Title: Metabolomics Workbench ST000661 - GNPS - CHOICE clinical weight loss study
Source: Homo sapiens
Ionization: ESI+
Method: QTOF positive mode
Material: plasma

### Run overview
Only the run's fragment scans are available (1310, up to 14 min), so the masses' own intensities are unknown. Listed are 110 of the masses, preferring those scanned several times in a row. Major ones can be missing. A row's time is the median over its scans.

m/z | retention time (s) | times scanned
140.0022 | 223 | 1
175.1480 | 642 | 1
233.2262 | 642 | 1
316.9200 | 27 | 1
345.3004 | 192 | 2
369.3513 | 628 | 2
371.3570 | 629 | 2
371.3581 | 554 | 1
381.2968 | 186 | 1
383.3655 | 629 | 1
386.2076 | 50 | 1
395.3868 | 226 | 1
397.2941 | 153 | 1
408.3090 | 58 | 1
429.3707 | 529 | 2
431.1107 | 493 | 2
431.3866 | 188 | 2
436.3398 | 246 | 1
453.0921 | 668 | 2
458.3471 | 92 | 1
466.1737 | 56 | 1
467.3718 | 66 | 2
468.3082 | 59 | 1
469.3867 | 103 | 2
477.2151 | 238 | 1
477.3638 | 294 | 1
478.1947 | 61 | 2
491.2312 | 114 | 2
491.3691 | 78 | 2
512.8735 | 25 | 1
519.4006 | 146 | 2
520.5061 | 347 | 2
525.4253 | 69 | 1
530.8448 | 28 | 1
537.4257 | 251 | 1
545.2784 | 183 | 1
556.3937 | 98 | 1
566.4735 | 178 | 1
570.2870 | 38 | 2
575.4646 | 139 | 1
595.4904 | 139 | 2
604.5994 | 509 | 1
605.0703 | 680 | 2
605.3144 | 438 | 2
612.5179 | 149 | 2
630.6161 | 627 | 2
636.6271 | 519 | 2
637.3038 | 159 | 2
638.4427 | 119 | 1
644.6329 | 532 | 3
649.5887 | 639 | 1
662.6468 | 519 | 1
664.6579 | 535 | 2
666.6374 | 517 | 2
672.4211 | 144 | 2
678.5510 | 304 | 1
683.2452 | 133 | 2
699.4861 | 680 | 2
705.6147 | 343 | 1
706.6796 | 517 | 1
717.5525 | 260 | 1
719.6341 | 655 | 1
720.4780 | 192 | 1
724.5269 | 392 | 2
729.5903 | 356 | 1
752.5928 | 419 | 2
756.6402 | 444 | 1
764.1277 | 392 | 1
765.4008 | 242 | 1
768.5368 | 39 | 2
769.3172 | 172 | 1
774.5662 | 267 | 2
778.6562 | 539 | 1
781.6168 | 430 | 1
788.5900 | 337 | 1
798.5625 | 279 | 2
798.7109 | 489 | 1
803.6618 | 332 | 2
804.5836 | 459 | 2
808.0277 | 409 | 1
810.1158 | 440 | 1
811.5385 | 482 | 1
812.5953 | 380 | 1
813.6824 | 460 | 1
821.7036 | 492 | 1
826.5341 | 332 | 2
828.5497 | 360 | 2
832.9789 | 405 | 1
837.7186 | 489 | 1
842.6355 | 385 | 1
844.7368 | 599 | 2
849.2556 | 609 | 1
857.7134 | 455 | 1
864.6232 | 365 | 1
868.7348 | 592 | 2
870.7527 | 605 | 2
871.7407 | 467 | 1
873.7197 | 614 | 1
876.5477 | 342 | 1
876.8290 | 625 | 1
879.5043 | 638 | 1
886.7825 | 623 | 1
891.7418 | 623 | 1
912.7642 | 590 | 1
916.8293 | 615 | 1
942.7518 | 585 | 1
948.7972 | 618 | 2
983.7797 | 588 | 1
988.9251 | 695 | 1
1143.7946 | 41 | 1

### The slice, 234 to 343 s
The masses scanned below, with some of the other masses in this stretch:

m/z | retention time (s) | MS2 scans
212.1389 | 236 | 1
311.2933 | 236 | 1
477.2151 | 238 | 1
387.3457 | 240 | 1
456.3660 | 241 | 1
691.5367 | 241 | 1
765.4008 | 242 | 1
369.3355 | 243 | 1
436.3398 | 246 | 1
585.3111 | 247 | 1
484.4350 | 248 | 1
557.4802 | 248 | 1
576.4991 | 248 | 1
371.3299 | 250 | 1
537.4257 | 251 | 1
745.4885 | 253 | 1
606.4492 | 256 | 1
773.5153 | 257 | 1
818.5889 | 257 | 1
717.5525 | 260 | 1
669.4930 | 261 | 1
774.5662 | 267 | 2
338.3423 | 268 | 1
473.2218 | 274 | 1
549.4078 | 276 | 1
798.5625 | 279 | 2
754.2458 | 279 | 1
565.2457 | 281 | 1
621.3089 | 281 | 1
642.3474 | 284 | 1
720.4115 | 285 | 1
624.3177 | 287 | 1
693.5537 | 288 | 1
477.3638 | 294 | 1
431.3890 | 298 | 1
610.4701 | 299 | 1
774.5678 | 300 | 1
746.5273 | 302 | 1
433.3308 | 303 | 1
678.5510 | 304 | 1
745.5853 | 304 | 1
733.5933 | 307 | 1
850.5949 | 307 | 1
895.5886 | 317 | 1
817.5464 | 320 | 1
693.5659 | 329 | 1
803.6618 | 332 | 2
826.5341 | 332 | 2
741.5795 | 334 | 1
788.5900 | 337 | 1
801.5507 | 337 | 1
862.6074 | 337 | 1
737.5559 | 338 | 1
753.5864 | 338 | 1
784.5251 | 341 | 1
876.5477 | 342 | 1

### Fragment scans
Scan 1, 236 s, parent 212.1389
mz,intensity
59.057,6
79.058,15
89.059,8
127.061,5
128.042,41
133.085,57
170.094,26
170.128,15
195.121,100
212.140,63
Losses from the precursor: C2H2O to 170.128, C3H6 to 170.094. Fragments with one fitting formula: 170.128 C8H16N3O+.

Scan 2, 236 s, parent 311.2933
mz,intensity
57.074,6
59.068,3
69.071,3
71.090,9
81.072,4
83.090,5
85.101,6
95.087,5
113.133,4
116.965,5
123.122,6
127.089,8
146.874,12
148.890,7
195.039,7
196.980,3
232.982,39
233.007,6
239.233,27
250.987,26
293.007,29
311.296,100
Composition C20H39O2+; not identified further. A better scan would help confirm this.

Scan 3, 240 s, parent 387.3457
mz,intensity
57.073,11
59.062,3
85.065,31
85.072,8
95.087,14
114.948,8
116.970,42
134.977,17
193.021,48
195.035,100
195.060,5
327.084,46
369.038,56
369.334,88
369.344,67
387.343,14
Likely formula C23H46O4 ([M+H]+, ion C23H47O4+). Much of the strong signal is not assigned to this ion.

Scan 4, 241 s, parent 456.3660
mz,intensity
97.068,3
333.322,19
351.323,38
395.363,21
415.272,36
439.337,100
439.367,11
Best ion formula, uncertain: C26H50NO5+. A better scan would help confirm this.

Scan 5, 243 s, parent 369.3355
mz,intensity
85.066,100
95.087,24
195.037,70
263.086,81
Elutes with scan 3, and together they fit one molecule, C23H46O4, as [M+H]+ there and [M+H-H2O]+ here. The ion is then C23H45O3+.

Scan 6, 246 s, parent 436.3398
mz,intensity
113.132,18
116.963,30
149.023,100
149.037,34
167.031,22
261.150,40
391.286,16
Best ion formula, uncertain: C26H46NO4+.
Annotated peaks: 113.132 C8H17+; 149.023 C8H5O3+; 391.286 C24H39O4+ (loss of C2H7N)
Structure candidates for C26H42O4 [M+NH4]+, most likely first: 2-octadecoxycarbonylbenzoic acid, CCCCCCCCCCCCCCCCCCOC(=O)c1ccccc1C(=O)O (16%); Dinonyl phthalate, CCCCCCCCCOC(=O)c1ccccc1C(=O)OCCCCCCCCC (6%); Octyl decyl phthalate, CCCCCCCCCCOC(=O)c1ccccc1C(=O)OCCCCCCCC (5%); other (73%)

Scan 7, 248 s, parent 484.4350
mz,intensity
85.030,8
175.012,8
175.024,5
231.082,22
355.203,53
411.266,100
Best ion formula, uncertain: C29H58NO4+.

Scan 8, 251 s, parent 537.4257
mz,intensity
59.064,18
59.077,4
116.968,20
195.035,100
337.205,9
Candidate ion formulas, none certain: C29H62O6P+ 0.15.

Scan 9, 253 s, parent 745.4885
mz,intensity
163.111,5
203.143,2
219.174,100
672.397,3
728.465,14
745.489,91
Tentatively CC(C)(C)c1cc(Cn2c(=O)n(Cc3cc(C(C)(C)C)c(O)c(C(C)(C)C)c3)c(=O)n(Cc3cc(C(C)(C)C)c(O)c(C(C)(C)C)c3)c2=O)ccc1O (C44H61N3O6, [M+NH4]+).
Annotated peaks: 163.111 C11H15O+; 219.174 C15H23O+; 728.465 C44H62N3O6+ (loss of NH3); 745.489 C44H65N4O6+ precursor
Structure candidates for C44H61N3O6 [M+NH4]+, most likely first: CC(C)(C)c1cc(Cn2c(=O)n(Cc3cc(C(C)(C)C)c(O)c(C(C)(C)C)c3)c(=O)n(Cc3cc(C(C)(C)C)c(O)c(C(C)(C)C)c3)c2=O)ccc1O (67%); other (33%)

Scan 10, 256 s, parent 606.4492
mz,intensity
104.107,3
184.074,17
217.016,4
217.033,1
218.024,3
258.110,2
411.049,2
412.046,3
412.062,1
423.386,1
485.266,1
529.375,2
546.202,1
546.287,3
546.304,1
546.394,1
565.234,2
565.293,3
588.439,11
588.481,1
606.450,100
lysophosphatidylcholine; LPC 24:1; C32H64NO7P; [M+H]+.
Annotated peaks: 104.107 C5H14NO+; 184.074 C5H15NO4P+; 258.110 C8H21NO6P+; 546.394 C29H57NO6P+ (loss of C3H8O); 588.439 C32H63NO6P+ (loss of H2O); 606.450 C32H65NO7P+ precursor

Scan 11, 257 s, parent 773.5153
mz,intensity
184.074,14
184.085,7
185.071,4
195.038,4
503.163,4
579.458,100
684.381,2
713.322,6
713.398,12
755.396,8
Best ion formula, uncertain: C41H75NO10P+. The selected precursor is its M+1 isotope peak.

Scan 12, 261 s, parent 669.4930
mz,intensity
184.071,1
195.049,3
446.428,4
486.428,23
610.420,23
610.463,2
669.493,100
Tentatively the lipid SM 30:1;O2 (C35H71N2O6P, [M+Na]+).
Annotated peaks: 486.428 C30H57NNaO2+; 610.420 C32H62NNaO6P+ (loss of C3H9N); 610.463 C35H65NO5P+; 669.493 C35H71N2NaO6P+ precursor

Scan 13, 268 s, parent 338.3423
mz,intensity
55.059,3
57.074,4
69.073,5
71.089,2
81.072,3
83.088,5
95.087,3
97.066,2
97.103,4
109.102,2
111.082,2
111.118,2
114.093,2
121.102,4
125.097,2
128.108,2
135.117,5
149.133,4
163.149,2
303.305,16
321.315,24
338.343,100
Composition C22H44NO+; not identified further. A better scan would help confirm this.
Annotated peaks: 111.118 C8H15+; 114.093 C6H12NO+; 121.102 C9H13+; 128.108 C7H14NO+; 135.117 C10H15+; 149.133 C11H17+; 163.149 C12H19+; 303.305 C22H39+ (loss of H2O + NH3); 321.315 C22H41O+ (loss of NH3); 338.343 C22H44NO+ precursor

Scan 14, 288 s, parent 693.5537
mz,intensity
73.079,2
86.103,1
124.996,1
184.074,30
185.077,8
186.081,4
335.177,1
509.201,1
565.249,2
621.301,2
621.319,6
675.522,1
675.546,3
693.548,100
Candidate ion formulas, none certain: C37H78N2O7P+ 0.40.

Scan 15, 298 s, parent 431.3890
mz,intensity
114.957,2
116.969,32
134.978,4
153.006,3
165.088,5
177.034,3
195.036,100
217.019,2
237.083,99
Best ion formula, uncertain: C29H51O2+. Much of the strong signal is not assigned to this ion.

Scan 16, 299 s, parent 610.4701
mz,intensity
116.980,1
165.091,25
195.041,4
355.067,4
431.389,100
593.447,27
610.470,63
Tentatively Cc1c(C)c2c(c(C)c1OC1OC(CO)C(O)C(O)C1O)CCC(C)(CCCC(C)CCCC(C)CCCC(C)C)O2 or a related isomer (C35H60O7, [M+NH4]+).
Annotated peaks: 165.091 C10H13O2+; 431.389 C29H51O2+; 610.470 C35H64NO7+ precursor

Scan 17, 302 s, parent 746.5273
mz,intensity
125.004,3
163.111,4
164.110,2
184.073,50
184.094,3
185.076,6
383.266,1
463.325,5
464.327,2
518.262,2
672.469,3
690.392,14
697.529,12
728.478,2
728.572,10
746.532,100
Likely the lipid PC 32:2;O (C40H76NO9P, [M+H]+). A better scan would help confirm this.
Annotated peaks: 163.111 C11H15O+; 184.073 C5H15NO4P+; 746.532 C40H77NO9P+ precursor

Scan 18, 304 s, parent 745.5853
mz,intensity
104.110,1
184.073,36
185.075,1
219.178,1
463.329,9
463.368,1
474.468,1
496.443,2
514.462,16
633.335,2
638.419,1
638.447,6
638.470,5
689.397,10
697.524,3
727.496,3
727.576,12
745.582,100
Losses from the precursor: H2O to 727.576. Candidate ion formulas, none certain: C41H82N2O7P+ 0.69. The first would be C41H81N2O7P as [M+H]+. Under C41H82N2O7P+: assigned product ions: 727.576 C41H80N2O6P+, 463.329 C23H48N2O5P+, 184.073 C5H15NO4P+.

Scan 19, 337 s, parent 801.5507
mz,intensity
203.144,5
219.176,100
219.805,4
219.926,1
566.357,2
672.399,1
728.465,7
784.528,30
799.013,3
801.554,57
Tentatively Irganox 3114, CC(C)(C)c1cc(Cn2c(=O)n(Cc3cc(C(C)(C)C)c(O)c(C(C)(C)C)c3)c(=O)n(Cc3cc(C(C)(C)C)c(O)c(C(C)(C)C)c3)c2=O)cc(C(C)(C)C)c1O (C48H69N3O6, [M+NH4]+).
Annotated peaks: 203.144 C14H19O+; 219.176 C15H23O+; 728.465 C44H62N3O6+ (loss of C4H11N); 784.528 C48H70N3O6+ (loss of NH3); 801.554 C48H73N4O6+ precursor
Structure candidates for C48H69N3O6 [M+NH4]+, most likely first: Irganox 3114, CC(C)(C)c1cc(Cn2c(=O)n(Cc3cc(C(C)(C)C)c(O)c(C(C)(C)C)c3)c(=O)n(Cc3cc(C(C)(C)C)c(O)c(C(C)(C)C)c3)c2=O)cc(C(C)(C)C)c1O (66%); other (34%)

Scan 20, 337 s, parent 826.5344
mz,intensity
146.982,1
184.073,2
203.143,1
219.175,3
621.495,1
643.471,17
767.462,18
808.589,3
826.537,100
Likely formula C46H78NO8P ([M+Na]+, ion C46H78NNaO8P+).
Annotated peaks: 219.175 C15H23O+; 767.462 C43H69NaO8P+ (loss of C3H9N); 826.537 C46H78NNaO8P+ precursor

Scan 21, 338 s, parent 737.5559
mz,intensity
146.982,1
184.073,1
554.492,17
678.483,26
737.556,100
Likely formula C40H79N2O6P ([M+Na]+, ion C40H79N2NaO6P+).
Annotated peaks: 678.483 C37H70NNaO6P+ (loss of C3H9N); 737.556 C40H79N2NaO6P+ precursor

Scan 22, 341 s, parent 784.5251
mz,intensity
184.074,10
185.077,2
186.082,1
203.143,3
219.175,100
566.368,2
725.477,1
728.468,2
Comes out with scan 19, and the two masses fit one molecule, C48H69N3O6, as [M+NH4]+ there and [M+H]+ here. That would make the ion C48H70N3O6+.
Annotated peaks: 219.175 C15H23O+

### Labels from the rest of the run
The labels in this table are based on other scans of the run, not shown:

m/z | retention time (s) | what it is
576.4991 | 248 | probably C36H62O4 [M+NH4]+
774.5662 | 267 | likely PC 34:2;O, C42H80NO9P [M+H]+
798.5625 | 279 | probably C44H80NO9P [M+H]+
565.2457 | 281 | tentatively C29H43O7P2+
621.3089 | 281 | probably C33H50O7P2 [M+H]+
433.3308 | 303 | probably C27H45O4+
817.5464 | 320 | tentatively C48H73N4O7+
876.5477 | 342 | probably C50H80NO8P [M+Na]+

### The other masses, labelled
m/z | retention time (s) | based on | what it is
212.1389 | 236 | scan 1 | unknown
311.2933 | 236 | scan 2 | probably C20H39O2+
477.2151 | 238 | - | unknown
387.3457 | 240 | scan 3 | probably C23H46O4 [M+H]+ (the spectrum may be mixed)
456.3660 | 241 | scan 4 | tentatively C26H50NO5+
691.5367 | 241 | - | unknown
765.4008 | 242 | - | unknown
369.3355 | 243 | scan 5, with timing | probably [M+H-H2O]+ of the molecule that gives 387.3457 (C23H46O4)
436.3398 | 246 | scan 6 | tentatively C26H46NO4+
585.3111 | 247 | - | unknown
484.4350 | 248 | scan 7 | tentatively C29H58NO4+
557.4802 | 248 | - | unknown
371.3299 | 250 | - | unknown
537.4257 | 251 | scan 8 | unknown
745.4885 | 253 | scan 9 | tentatively CC(C)(C)c1cc(Cn2c(=O)n(Cc3cc(C(C)(C)C)c(O)c(C(C)(C)C)c3)c(=O)n(Cc3cc(C(C)(C)C)c(O)c(C(C)(C)C)c3)c2=O)ccc1O, C44H61N3O6 [M+NH4]+, usually a lab contaminant
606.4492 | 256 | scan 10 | LPC 24:1, C32H64NO7P [M+H]+
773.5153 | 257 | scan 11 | perhaps an isotope peak of C41H75NO10P+
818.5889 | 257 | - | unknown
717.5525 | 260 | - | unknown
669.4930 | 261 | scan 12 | tentatively SM 30:1;O2, C35H71N2O6P [M+Na]+
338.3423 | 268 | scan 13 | probably C22H44NO+
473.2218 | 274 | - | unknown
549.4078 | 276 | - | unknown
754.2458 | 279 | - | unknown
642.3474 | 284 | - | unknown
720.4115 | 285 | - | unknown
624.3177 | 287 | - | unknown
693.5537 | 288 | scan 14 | unknown
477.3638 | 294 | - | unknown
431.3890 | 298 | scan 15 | tentatively C29H51O2+ (the spectrum may be mixed)
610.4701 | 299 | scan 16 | tentatively Cc1c(C)c2c(c(C)c1OC1OC(CO)C(O)C(O)C1O)CCC(C)(CCCC(C)CCCC(C)CCCC(C)C)O2 or an isomer, C35H60O7 [M+NH4]+
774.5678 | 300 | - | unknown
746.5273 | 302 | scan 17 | likely PC 32:2;O, C40H76NO9P [M+H]+
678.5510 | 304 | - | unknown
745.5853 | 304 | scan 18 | unknown
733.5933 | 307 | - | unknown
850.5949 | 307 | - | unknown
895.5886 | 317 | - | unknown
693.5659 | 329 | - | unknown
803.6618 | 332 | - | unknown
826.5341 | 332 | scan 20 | probably C46H78NO8P [M+Na]+
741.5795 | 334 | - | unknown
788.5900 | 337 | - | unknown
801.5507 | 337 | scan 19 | tentatively Irganox 3114, C48H69N3O6 [M+NH4]+, usually a lab contaminant
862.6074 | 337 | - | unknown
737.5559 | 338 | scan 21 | probably C40H79N2O6P [M+Na]+
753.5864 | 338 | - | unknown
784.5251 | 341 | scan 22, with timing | probably [M+H]+ of the molecule that gives 801.5507 (tentatively Irganox 3114), usually a lab contaminant

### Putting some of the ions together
- At 240 s, 2 masses probably come from one molecule, C23H46O4: 387.3457 [M+H]+ and 369.3355 [M+H-H2O]+.
- At 337 s, 2 masses probably come from one molecule, tentatively Irganox 3114 (C48H69N3O6), usually a lab contaminant: 801.5507 [M+NH4]+ and 784.5251 [M+H]+.